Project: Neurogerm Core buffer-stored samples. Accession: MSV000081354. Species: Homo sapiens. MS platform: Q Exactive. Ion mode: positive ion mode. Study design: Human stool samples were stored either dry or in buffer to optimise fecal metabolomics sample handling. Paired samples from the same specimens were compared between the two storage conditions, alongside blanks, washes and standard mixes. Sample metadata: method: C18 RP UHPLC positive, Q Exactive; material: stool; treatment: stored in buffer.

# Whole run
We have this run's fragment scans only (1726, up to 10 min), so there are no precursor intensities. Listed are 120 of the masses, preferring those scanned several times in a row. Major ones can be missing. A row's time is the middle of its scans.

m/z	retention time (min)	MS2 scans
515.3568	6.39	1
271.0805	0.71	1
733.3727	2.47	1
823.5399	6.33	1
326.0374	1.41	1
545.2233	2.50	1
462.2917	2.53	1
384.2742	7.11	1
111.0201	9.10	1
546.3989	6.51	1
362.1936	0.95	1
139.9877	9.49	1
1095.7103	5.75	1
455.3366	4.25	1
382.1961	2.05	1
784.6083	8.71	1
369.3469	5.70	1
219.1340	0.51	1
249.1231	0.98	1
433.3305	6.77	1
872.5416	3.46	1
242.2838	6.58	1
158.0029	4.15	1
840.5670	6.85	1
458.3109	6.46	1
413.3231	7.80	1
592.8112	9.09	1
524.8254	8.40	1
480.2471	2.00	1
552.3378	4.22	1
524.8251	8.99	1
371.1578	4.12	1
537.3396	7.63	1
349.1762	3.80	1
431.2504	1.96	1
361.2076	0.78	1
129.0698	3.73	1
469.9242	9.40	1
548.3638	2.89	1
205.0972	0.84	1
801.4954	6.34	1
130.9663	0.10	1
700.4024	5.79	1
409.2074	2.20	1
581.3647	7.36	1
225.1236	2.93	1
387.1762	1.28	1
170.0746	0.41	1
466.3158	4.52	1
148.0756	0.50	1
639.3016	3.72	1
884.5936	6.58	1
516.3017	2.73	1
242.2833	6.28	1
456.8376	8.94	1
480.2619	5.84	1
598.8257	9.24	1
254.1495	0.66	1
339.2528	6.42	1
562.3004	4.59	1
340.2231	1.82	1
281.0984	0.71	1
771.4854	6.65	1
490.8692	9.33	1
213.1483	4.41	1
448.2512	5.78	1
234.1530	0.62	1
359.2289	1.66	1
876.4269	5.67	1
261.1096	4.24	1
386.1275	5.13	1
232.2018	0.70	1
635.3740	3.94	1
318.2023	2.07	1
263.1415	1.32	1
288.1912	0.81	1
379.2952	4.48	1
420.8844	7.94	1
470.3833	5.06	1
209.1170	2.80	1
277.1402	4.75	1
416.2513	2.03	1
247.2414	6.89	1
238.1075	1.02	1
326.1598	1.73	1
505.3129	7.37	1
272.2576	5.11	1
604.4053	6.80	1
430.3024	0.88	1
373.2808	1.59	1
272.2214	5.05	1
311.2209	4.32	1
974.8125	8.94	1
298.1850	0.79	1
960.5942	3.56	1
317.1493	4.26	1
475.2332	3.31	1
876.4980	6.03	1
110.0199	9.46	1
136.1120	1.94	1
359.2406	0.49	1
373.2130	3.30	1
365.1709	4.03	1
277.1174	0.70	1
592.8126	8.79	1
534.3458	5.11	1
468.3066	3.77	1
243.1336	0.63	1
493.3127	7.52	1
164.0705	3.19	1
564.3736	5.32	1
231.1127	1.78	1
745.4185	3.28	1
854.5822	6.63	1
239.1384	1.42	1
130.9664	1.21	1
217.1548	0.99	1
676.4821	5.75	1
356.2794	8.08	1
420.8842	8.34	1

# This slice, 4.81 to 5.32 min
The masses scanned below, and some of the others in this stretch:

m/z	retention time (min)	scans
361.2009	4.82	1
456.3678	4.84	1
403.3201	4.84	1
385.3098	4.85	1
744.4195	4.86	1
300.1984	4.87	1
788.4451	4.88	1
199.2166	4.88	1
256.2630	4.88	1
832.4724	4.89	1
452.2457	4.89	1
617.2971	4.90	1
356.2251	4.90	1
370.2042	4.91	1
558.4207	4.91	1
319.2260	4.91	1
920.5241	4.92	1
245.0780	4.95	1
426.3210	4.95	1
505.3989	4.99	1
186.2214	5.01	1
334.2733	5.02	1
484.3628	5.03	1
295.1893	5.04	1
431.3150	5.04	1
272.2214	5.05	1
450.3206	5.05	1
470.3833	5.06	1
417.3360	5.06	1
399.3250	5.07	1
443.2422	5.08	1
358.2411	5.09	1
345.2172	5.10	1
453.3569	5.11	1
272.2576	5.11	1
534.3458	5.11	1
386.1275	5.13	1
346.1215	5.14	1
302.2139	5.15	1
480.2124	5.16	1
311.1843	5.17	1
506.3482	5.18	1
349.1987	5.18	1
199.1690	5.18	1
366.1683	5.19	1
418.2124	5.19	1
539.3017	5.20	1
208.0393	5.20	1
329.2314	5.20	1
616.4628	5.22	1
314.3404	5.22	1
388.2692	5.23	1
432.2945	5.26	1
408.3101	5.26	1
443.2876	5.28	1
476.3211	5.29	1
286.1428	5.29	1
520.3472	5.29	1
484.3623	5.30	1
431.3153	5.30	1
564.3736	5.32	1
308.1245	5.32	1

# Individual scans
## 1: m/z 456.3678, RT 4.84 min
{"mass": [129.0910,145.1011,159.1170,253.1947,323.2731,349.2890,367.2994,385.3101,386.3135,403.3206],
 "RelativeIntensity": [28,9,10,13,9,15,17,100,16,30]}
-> Tentatively CC(O)C(O)CCC(C)C1CCC2C3C(O)CC4CC(O)CCC4(C)C3CC(O)C12C or a related isomer (C26H46O5, [M+NH4]+). (p = 0.52).
Peak formulas, by exact mass: 403.3206 C26H43O3+; 385.3101 C26H41O2+; 367.2994 C26H39O+; 323.2731 C24H35+; 159.1170 C12H15+; 145.1011 C11H13+; 129.0910 C7H13O2+
Chance of each structure for C26H46O5 [M+NH4]+: CC(O)C(O)CCC(C)C1CCC2C3C(O)CC4CC(O)CCC4(C)C3CC(O)C12C (0.22); CC(CCC(O)CCO)C1CCC2C3C(O)CC4CC(O)CCC4(C)C3CC(O)C12C (0.13); other (0.65)

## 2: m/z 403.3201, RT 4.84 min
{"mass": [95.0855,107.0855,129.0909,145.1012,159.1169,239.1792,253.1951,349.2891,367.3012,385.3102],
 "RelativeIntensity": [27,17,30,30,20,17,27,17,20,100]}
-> Appears at about the same time as scan 1, and together they fit one molecule, C26H46O5, as [M+NH4]+ there and [M+H-2H2O]+ here. So this ion is probably C26H43O3+.
Peak formulas, by exact mass: 385.3102 C26H41O2+; 349.2891 C26H37+; 159.1169 C12H15+; 145.1012 C11H13+; 129.0909 C7H13O2+; 107.0855 C8H11+; 95.0855 C7H11+

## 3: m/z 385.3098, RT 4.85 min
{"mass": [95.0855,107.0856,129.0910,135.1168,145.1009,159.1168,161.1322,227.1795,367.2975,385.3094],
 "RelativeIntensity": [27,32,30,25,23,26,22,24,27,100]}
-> The ion is C26H41O2+. (p = 1.00).
Peak formulas, by exact mass: 385.3094 precursor; 227.1795 C17H23+; 161.1322 C12H17+; 159.1168 C12H15+; 145.1009 C11H13+; 135.1168 C10H15+; 129.0910 C7H13O2+; 107.0856 C8H11+; 95.0855 C7H11+

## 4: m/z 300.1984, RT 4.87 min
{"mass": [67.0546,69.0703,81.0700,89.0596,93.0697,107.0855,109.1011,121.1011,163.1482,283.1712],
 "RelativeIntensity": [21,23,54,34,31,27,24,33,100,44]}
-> The ion is C16H30NO2S+. (p = 0.93).
Peak formulas, by exact mass: 163.1482 C12H19+; 121.1011 C9H13+; 109.1011 C8H13+; 107.0855 C8H11+; 93.0697 C7H9+; 81.0700 C6H9+; 69.0703 C5H9+; 67.0546 C5H7+

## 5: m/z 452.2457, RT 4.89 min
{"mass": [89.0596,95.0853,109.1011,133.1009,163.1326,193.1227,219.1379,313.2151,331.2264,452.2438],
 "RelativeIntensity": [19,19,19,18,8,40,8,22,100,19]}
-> By mass alone: 163.1326 C8H19O3+, 133.1009 C10H13+, 109.1011 C8H13+, 95.0853 C7H11+, 89.0596 C4H9O2+. Possible markers: 89.0596 (polyethylene glycol unit). No formula scored well. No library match.

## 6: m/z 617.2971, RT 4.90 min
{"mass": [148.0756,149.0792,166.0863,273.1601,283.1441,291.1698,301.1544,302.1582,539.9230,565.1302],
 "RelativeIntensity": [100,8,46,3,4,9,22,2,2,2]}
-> Best ion formula, uncertain: C34H41N4O7+. This ion alone may not settle the call. (p = 0.59).
Peak formulas, by exact mass: 301.1544 C17H21N2O3+; 291.1698 C16H23N2O3+; 283.1441 C17H19N2O2+; 166.0863 C9H12NO2+; 148.0756 C9H10NO+

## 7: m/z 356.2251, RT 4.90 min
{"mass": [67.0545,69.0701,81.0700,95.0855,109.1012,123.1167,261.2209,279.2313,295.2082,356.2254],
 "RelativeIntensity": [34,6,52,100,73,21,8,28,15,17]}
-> The ion is C19H34NO3S+. (p = 0.97).
Peak formulas, by exact mass: 356.2254 precursor; 295.2082 C18H31OS+; 279.2313 C18H31O2+; 261.2209 C18H29O+; 123.1167 C9H15+; 109.1012 C8H13+; 95.0855 C7H11+; 81.0700 C6H9+; 69.0701 C5H9+; 67.0545 C5H7+

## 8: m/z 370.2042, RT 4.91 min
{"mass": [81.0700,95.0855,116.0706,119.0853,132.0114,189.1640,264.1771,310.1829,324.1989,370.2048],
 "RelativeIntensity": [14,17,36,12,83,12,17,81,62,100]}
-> Ion C19H32NO4S+, likely [M+H]+ of C19H31NO4S; structure open. (p = 0.88).
Peak formulas, by exact mass: 370.2048 precursor; 324.1989 C18H30NO2S+; 310.1829 C17H28NO2S+; 264.1771 C16H26NS+; 189.1640 C14H21+; 132.0114 C4H6NO2S+; 119.0853 C9H11+; 116.0706 C5H10NO2+; 95.0855 C7H11+; 81.0700 C6H9+

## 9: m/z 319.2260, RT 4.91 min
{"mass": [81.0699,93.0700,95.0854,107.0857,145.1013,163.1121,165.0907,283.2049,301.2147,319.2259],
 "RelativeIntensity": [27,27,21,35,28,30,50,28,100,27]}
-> The ion is C20H31O3+. (p = 1.00).
Peak formulas, by exact mass: 319.2259 precursor; 283.2049 C20H27O+; 165.0907 C10H13O2+; 163.1121 C11H15O+; 145.1013 C11H13+; 107.0857 C8H11+; 95.0854 C7H11+; 93.0700 C7H9+; 81.0699 C6H9+

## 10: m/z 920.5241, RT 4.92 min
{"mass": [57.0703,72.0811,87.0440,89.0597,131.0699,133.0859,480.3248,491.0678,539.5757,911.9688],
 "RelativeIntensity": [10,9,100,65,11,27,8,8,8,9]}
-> By mass alone: 133.0859 C6H13O3+, 131.0699 C6H11O3+, 89.0597 C4H9O2+, 87.0440 C4H7O2+, 72.0811 C4H10N+, 57.0703 C4H9+. Possible markers: 133.0859 (polyethylene glycol unit), 89.0597 (polyethylene glycol unit). No formula scored well. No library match.

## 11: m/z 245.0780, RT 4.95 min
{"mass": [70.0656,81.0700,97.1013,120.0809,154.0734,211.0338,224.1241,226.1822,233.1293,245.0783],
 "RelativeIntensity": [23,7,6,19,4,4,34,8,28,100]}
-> By mass alone: 81.0700 C6H9+, 70.0656 C4H8N+. Possible markers: 70.0656 (proline immonium). No formula scored well. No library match.

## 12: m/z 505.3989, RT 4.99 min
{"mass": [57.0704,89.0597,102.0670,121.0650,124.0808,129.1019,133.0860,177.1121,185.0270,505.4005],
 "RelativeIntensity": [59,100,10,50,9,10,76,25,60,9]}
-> By mass alone: 133.0860 C6H13O3+, 129.1019 C6H13N2O+, 121.0650 C8H9O+, 89.0597 C4H9O2+, 57.0704 C4H9+. Possible markers: 133.0860 (polyethylene glycol unit), 89.0597 (polyethylene glycol unit). No formula scored well. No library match.

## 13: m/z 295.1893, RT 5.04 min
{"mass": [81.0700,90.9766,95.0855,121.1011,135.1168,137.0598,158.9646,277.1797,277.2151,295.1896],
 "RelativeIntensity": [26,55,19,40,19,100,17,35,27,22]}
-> Tentatively 6-Gingerol, CCCCCC(O)CC(=O)CCc1ccc(O)c(OC)c1 or a related isomer (C17H26O4, [M+H]+). (p = 0.63).
Peak formulas, by exact mass: 295.1896 precursor; 277.1797 C17H25O3+; 137.0598 C8H9O2+; 135.1168 C10H15+; 121.1011 C9H13+; 95.0855 C7H11+; 81.0700 C6H9+
Chance of each structure for C17H26O4 [M+H]+: 6-Gingerol, CCCCCC(O)CC(=O)CCc1ccc(O)c(OC)c1 (0.36); Nordihydrocapsiate, COc1cc(COC(=O)CCCCCC(C)C)ccc1O (0.04); other (0.60)

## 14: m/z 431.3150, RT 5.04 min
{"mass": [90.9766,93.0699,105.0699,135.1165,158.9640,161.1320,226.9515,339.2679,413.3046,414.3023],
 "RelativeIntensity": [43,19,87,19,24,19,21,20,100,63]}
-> The ion is C27H43O4+. (p = 0.99). Class: Steroids and steroid derivatives.
Peak formulas, by exact mass: 413.3046 C27H41O3+; 339.2679 C24H35O+; 161.1320 C12H17+; 135.1165 C10H15+; 105.0699 C8H9+; 93.0699 C7H9+

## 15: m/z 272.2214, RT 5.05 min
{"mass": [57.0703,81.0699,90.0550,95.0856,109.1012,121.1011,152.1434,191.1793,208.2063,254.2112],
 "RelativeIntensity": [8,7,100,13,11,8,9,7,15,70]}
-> Level 3: related to the [M+H]+ ion of Lauric isopropanolamide, CCCCCCCCCCCC(=O)NCC(C)O, with +O -H2 (+13.9793 Da). Ion C15H30NO3+, neutral C15H29NO3. Likely change: CH2 oxidized to a carbonyl. The formula is firmer than the structure.
Peak formulas, by exact mass: 254.2112 C15H28NO2+; 109.1012 C8H13+; 95.0856 C7H11+; 90.0550 C3H8NO2+; 81.0699 C6H9+

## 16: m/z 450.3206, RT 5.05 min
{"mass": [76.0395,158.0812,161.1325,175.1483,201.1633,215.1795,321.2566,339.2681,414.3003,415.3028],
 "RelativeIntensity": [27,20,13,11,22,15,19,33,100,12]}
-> Glycoursodeoxycholic acid, C26H43NO5, [M+H]+, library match (level 2). SMILES CC(CCC(=O)NCC(=O)O)C1CCC2C3C(O)CC4CC(O)CCC4(C)C3CCC12C Ambiguous: glycodeoxycholic acid (CC(CCC(=O)NCC(=O)O)C1CCC2C3CCC4CC(O)CCC4(C)C3CC(O)C12C) fits too.
Peak formulas, by exact mass: 414.3003 C26H40NO3+; 339.2681 C24H35O+; 321.2566 C24H33+; 215.1795 C16H23+; 201.1633 C15H21+; 175.1483 C13H19+; 161.1325 C12H17+; 158.0812 C7H12NO3+; 76.0395 C2H6NO2+

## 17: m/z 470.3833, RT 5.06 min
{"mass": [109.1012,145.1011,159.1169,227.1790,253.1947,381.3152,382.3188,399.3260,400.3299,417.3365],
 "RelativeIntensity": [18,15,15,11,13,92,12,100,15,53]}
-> Ion C27H52NO5+, likely [M+NH4]+ of C27H48O5; structure open. (p = 0.99).
Peak formulas, by exact mass: 417.3365 C27H45O3+; 399.3260 C27H43O2+; 381.3152 C27H41O+; 253.1947 C19H25+; 227.1790 C17H23+; 159.1169 C12H15+; 145.1011 C11H13+; 109.1012 C8H13+
Chance of each structure for C27H48O5 [M+NH4]+: 5beta-Bufol, CC(CCCC(C)(O)CO)C1CCC2C3C(O)CC4CC(O)CCC4(C)C3CC(O)C12C (0.14); 5b-Cholestane-3a,7a,12a,24,25-pentol, CC(CCC(O)C(C)(C)O)C1CCC2C3C(O)CC4CC(O)CCC4(C)C3CC(O)C12C (0.08); 5b-Cholestane-3a,7a,12a,23R,25-pentol, CC(CC(O)CC(C)(C)O)C1CCC2C3C(O)CC4CC(O)CCC4(C)C3CC(O)C12C (0.05); 5beta-cholestane-3alpha,7alpha,12alpha,24,26-pentol, CC(CO)C(O)CCC(C)C1CCC2C3C(O)CC4CC(O)CCC4(C)C3CC(O)C12C (0.04); other (0.69)

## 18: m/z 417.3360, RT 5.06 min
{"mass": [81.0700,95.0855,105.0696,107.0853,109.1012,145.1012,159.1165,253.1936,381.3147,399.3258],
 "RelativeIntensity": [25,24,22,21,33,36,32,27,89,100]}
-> Comes out with scan 17, and the two masses fit one molecule, C27H48O5, as [M+NH4]+ there and [M+H-2H2O]+ here. So this ion is probably C27H45O3+.
Peak formulas, by exact mass: 399.3258 C27H43O2+; 381.3147 C27H41O+; 159.1165 C12H15+; 145.1012 C11H13+; 109.1012 C8H13+; 107.0853 C8H11+; 105.0696 C8H9+; 95.0855 C7H11+; 81.0700 C6H9+

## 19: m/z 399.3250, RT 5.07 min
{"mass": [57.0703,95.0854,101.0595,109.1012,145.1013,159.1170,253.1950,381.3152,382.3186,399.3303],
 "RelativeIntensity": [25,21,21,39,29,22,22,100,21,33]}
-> The ion is C27H43O2+. (p = 1.00).
Peak formulas, by exact mass: 399.3303 precursor; 381.3152 C27H41O+; 253.1950 C19H25+; 159.1170 C12H15+; 145.1013 C11H13+; 109.1012 C8H13+; 101.0595 C5H9O2+; 95.0854 C7H11+; 57.0703 C4H9+

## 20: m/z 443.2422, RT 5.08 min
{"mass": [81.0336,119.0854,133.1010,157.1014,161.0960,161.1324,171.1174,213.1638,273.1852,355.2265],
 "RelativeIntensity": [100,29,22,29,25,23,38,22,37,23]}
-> Ion C26H35O6+, likely [M+H]+ of C26H34O6; structure open. (p = 0.82).
Peak formulas, by exact mass: 355.2265 C23H31O3+; 273.1852 C18H25O2+; 213.1638 C16H21+; 171.1174 C13H15+; 161.1324 C12H17+; 161.0960 C11H13O+; 157.1014 C12H13+; 133.1010 C10H13+; 119.0854 C9H11+; 81.0336 C5H5O+

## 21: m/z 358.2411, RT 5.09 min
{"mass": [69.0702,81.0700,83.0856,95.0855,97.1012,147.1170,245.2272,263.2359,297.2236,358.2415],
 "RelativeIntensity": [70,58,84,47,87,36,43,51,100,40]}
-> Tentative formulas, best first: C19H36NO3S+ 0.89. If right, neutral C19H35NO3S, [M+H]+. Under C19H36NO3S+: fragments: 297.2236 C18H33OS+, 263.2359 C18H31O+, 245.2272 C18H29+, 147.1170 C11H15+, 97.1012 C7H13+, 95.0855 C7H11+, 83.0856 C6H11+, 81.0700 C6H9+, 69.0702 C5H9+. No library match.

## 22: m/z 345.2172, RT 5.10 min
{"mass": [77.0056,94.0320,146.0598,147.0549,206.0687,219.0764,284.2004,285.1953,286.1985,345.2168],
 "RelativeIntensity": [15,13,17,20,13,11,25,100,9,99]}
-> Ion C20H29N2O3+, likely [M+H]+ of C20H28N2O3; structure open. (p = 0.84).
Peak formulas, by exact mass: 345.2168 precursor; 285.1953 C18H25N2O+; 284.2004 C19H26NO+; 219.0764 C11H11N2O3+; 206.0687 C10H10N2O3+•; 147.0549 C8H7N2O+; 146.0598 C9H8NO+

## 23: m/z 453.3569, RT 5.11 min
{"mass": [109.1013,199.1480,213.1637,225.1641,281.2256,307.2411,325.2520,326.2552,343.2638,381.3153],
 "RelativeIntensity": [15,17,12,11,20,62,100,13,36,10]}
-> The ion is C27H49O5+. Some main peaks are unassigned, so the spectrum may be mixed.

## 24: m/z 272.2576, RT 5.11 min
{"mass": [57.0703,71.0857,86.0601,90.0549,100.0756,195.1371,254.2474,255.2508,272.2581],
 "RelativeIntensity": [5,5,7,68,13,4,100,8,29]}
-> Ion C16H34NO2+, likely [M+H]+ of C16H33NO2; structure open. (p = 0.77).
Peak formulas, by exact mass: 272.2581 precursor; 254.2474 C16H32NO+; 100.0756 C5H10NO+; 90.0549 C3H8NO2+; 86.0601 C4H8NO+; 71.0857 C5H11+; 57.0703 C4H9+
Chance of each structure for C16H33NO2 [M+H]+: CCCCCCCCCCCCN1CCOC(O)C1 (in silico) (0.11); other (0.89)

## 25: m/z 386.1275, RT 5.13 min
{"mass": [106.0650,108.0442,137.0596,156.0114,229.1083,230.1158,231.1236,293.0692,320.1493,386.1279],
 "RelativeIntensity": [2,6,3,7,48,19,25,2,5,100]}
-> Level 3: related to the [M+H]+ ion of Sulfapyrazole, Cc1cc(NS(=O)(=O)c2ccc(N)cc2)n(-c2ccccc2)n1, with +C2H3NO (+57.0215 Da). Ion C18H20N5O3S+, neutral C18H19N5O3S. Treat the relationship as a lead only.
Peak formulas, by exact mass: 386.1279 precursor; 293.0692 C12H13N4O3S+; 231.1236 C12H15N4O+; 230.1158 C12H14N4O+•; 229.1083 C12H13N4O+; 156.0114 C6H6NO2S+; 108.0442 C6H6NO+; 106.0650 C7H8N+

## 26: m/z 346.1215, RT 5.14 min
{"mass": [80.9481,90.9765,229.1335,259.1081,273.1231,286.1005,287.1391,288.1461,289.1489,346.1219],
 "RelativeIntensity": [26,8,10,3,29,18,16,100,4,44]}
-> Formula only (level 4): C17H19N3O3S, [M+H]+.
Peak formulas, by exact mass: 346.1219 precursor; 288.1461 C16H20N2O3+•; 287.1391 C16H19N2O3+; 286.1005 C15H16N3OS+; 273.1231 C15H17N2O3+; 229.1335 C14H17N2O+

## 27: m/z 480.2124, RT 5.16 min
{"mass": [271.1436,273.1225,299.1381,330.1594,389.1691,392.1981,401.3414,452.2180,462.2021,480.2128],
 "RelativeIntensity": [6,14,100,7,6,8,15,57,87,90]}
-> Ion C26H30N3O6+, likely [M+H]+ of C26H29N3O6; structure open. (p = 0.94). Class: Tetrapyrroles and derivatives.
Peak formulas, by exact mass: 480.2128 precursor; 462.2021 C26H28N3O5+; 452.2180 C25H30N3O5+; 330.1594 C21H20N3O+; 299.1381 C17H19N2O3+; 273.1225 C15H17N2O3+; 271.1436 C16H19N2O2+
Chance of each structure for C26H29N3O6 [M+H]+: C=CC1=C(C)C(=Cc2[nH]c(Cc3[nH]c(C=O)c(C)c3CCC(=O)O)c(CCC(=O)O)c2C)NC1=O (0.12); C=CC1=C(C)C(=O)NC1=Cc1[nH]c(Cc2[nH]c(C=O)c(C)c2CCC(=O)O)c(CCC(=O)O)c1C (0.06); other (0.82)

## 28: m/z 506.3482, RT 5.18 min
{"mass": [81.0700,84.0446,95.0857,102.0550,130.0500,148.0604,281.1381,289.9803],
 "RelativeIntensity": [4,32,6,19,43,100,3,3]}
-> Ion C29H48NO6+, likely [M+H]+ of C29H47NO6; structure open. (p = 0.91).
Peak formulas, by exact mass: 148.0604 C5H10NO4+; 130.0500 C5H8NO3+; 102.0550 C4H8NO2+; 95.0857 C7H11+; 84.0446 C4H6NO+
Chance of each structure for C29H47NO6 [M+H]+: glutamylolithocholic acid, CC(CCC(=O)NC(CCC(=O)O)C(=O)O)C1CCC2C3CCC4CC(O)CCC4(C)C3CCC12C (0.45); other (0.55)

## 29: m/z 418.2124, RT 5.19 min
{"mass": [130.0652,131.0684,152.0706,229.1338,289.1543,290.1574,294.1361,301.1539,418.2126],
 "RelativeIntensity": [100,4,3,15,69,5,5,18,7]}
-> Ion C25H28N3O3+, likely [M+H]+ of C25H27N3O3; structure open. (p = 0.89).
Peak formulas, by exact mass: 418.2126 precursor; 301.1539 C17H21N2O3+; 289.1543 C16H21N2O3+; 229.1338 C14H17N2O+; 130.0652 C9H8N+

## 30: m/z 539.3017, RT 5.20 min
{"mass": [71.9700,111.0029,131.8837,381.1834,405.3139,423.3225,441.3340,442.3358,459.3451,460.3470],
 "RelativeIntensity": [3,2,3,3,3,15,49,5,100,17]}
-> Ion C27H48NaO7S+, likely [M+Na]+ of C27H48O7S; structure open. (p = 0.89).
Peak formulas, by exact mass: 459.3451 C27H48NaO4+; 441.3340 C27H46NaO3+

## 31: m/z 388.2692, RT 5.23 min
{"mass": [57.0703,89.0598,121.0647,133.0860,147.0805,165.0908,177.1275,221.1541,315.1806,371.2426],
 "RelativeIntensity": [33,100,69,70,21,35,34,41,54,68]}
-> The ion is C20H38NO6+. (p = 1.00).
Peak formulas, by exact mass: 371.2426 C20H35O6+; 315.1806 C16H27O6+; 177.1275 C12H17O+; 165.0908 C10H13O2+; 147.0805 C10H11O+; 133.0860 C6H13O3+; 121.0647 C8H9O+; 89.0598 C4H9O2+; 57.0703 C4H9+

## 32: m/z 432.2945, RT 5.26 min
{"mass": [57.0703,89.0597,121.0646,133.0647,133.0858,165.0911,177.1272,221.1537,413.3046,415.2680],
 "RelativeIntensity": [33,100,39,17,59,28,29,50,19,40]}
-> Ion C22H42NO7+, likely [M+NH4]+ of C22H38O7; structure open. (p = 0.98).
Peak formulas, by exact mass: 415.2680 C22H39O7+; 221.1537 C14H21O2+; 177.1272 C12H17O+; 165.0911 C10H13O2+; 133.0858 C6H13O3+; 133.0647 C9H9O+; 121.0646 C8H9O+; 89.0597 C4H9O2+; 57.0703 C4H9+
Chance of each structure for C22H38O7 [M+NH4]+: CC(C)(C)c1ccc(OCCOCCOCCOCCOCCOCCO)cc1 (in silico) (0.20); other (0.80)

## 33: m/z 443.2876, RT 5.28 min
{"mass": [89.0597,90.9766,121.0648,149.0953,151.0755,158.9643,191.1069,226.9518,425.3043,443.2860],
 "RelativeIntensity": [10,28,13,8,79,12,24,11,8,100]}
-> By mass alone: 151.0755 C9H11O2+, 121.0648 C8H9O+, 89.0597 C4H9O2+. No formula scored well. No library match.

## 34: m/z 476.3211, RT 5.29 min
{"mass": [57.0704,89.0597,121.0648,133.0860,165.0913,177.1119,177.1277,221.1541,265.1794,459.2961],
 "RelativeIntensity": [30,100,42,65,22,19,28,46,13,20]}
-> Ion C24H46NO8+, likely [M+NH4]+ of C24H42O8; structure open. (p = 0.98).
Peak formulas, by exact mass: 459.2961 C24H43O8+; 221.1541 C14H21O2+; 177.1277 C12H17O+; 177.1119 C8H17O4+; 165.0913 C10H13O2+; 133.0860 C6H13O3+; 121.0648 C8H9O+; 89.0597 C4H9O2+; 57.0704 C4H9+
Chance of each structure for C24H42O8 [M+NH4]+: CC(C)(C)c1ccc(OCCOCCOCCOCCOCCOCCOCCO)cc1 (in silico) (0.12); CCC(C)c1ccc(OCCOCCOCCOCCOCCOCCOCCO)cc1 (in silico) (0.03); other (0.85)

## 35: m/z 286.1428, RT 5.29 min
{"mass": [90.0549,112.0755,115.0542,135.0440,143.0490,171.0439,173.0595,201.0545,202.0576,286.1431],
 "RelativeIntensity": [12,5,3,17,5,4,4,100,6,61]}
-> [M+H]+, C17H19NO3, O=C(C=CC=Cc1ccc2c(c1)OCO2)N1CCCCC1, Piperine [level 2].
Peak formulas, by exact mass: 286.1431 precursor; 201.0545 C12H9O3+ (piece *C(=O)C=CC=Cc1ccc2c(c1)OCO2); 173.0595 C11H9O2+ (piece *C=CC=Cc1ccc2c(c1)OCO2); 171.0439 C11H7O2+; 143.0490 C10H7O+; 135.0440 C8H7O2+; 115.0542 C9H7+; 112.0755 C6H10NO+ (piece *C(=O)N1CCCCC1)

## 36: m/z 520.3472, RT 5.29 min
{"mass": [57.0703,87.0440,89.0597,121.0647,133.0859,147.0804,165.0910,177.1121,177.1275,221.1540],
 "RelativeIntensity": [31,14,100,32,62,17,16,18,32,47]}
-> Ion C26H50NO9+, likely [M+NH4]+ of C26H46O9; structure open. (p = 0.99).
Peak formulas, by exact mass: 221.1540 C14H21O2+; 177.1275 C12H17O+; 177.1121 C8H17O4+; 165.0910 C10H13O2+; 147.0804 C10H11O+; 133.0859 C6H13O3+; 121.0647 C8H9O+; 89.0597 C4H9O2+; 87.0440 C4H7O2+; 57.0703 C4H9+

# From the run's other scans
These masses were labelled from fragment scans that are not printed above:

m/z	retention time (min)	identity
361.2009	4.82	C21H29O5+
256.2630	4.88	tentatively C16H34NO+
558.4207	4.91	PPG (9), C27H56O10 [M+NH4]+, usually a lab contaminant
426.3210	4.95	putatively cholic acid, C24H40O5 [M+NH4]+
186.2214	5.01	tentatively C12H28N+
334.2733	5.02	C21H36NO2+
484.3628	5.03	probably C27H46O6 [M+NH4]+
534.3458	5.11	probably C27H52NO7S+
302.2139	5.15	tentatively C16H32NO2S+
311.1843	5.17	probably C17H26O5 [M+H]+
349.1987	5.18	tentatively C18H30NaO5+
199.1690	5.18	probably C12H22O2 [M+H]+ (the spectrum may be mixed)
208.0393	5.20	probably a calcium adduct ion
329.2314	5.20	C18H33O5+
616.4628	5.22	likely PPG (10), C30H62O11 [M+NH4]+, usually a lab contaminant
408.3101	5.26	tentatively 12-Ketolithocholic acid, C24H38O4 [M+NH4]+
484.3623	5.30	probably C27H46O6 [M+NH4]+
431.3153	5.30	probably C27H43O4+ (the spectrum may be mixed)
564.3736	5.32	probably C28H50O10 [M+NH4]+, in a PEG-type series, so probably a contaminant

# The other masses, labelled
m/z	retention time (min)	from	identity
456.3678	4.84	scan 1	tentatively CC(O)C(O)CCC(C)C1CCC2C3C(O)CC4CC(O)CCC4(C)C3CC(O)C12C or an isomer, C26H46O5 [M+NH4]+
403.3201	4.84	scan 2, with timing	probably [M+H-2H2O]+ of the molecule that gives 456.3678 (C26H46O5)
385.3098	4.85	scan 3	C26H41O2+
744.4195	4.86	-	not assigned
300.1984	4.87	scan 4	C16H30NO2S+
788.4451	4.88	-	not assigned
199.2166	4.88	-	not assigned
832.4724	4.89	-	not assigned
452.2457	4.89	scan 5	not assigned
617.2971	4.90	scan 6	tentatively C34H41N4O7+
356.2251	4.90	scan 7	C19H34NO3S+
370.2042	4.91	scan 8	probably C19H31NO4S [M+H]+
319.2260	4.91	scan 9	C20H31O3+
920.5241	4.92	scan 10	not assigned
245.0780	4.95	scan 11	not assigned
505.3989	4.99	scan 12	not assigned
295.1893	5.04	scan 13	tentatively 6-Gingerol or an isomer, C17H26O4 [M+H]+
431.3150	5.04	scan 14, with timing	probably [M+H-2H2O]+ of the molecule that gives 484.3628 (C27H46O6)
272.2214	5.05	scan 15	probably C15H29NO3 [M+H]+
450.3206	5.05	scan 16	putatively Glycoursodeoxycholic acid or an isomer, C26H43NO5 [M+H]+
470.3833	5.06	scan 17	probably C27H48O5 [M+NH4]+
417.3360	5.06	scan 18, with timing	probably [M+H-2H2O]+ of the molecule that gives 470.3833 (C27H48O5)
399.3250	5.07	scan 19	C27H43O2+
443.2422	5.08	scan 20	probably C26H34O6 [M+H]+
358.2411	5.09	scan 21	not assigned
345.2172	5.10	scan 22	probably C20H28N2O3 [M+H]+
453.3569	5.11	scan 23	probably C27H49O5+ (the spectrum may be mixed)
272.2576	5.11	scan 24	probably C16H33NO2 [M+H]+
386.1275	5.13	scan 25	probably C18H19N5O3S [M+H]+
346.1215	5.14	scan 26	probably C17H19N3O3S [M+H]+
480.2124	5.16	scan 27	probably C26H29N3O6 [M+H]+
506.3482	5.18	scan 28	probably C29H47NO6 [M+H]+
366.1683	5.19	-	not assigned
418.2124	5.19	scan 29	probably C25H27N3O3 [M+H]+
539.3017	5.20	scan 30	probably C27H48O7S [M+Na]+
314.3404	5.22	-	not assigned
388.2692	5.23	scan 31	C20H38NO6+, in a PEG-type series, so probably a contaminant
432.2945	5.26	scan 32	probably C22H38O7 [M+NH4]+, in a PEG-type series, so probably a contaminant
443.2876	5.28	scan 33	not assigned
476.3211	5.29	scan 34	probably C24H42O8 [M+NH4]+, in a PEG-type series, so probably a contaminant
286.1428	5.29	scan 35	putatively Piperine, C17H19NO3 [M+H]+
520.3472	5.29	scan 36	probably C26H46O9 [M+NH4]+, in a PEG-type series, so probably a contaminant
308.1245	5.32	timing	probably [M+Na]+ of the molecule that gives 286.1428 (putatively Piperine)

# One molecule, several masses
- At 4.84 min, 2 masses probably come from one molecule, tentatively CC(O)C(O)CCC(C)C1CCC2C3C(O)CC4CC(O)CCC4(C)C3CC(O)C12C or an isomer (C26H46O5): 456.3678 [M+NH4]+ and 403.3201 [M+H-2H2O]+.
- At 5.03 min, 2 masses probably come from one molecule, C27H46O6: 484.3628 [M+NH4]+ and 431.3150 [M+H-2H2O]+.
- At 5.06 min, 2 masses probably come from one molecule, C27H48O5: 470.3833 [M+NH4]+ and 417.3360 [M+H-2H2O]+.
- At 5.29 min, 2 masses probably come from one molecule, putatively Piperine (C17H19NO3): 286.1428 [M+H]+ and 308.1245 [M+Na]+.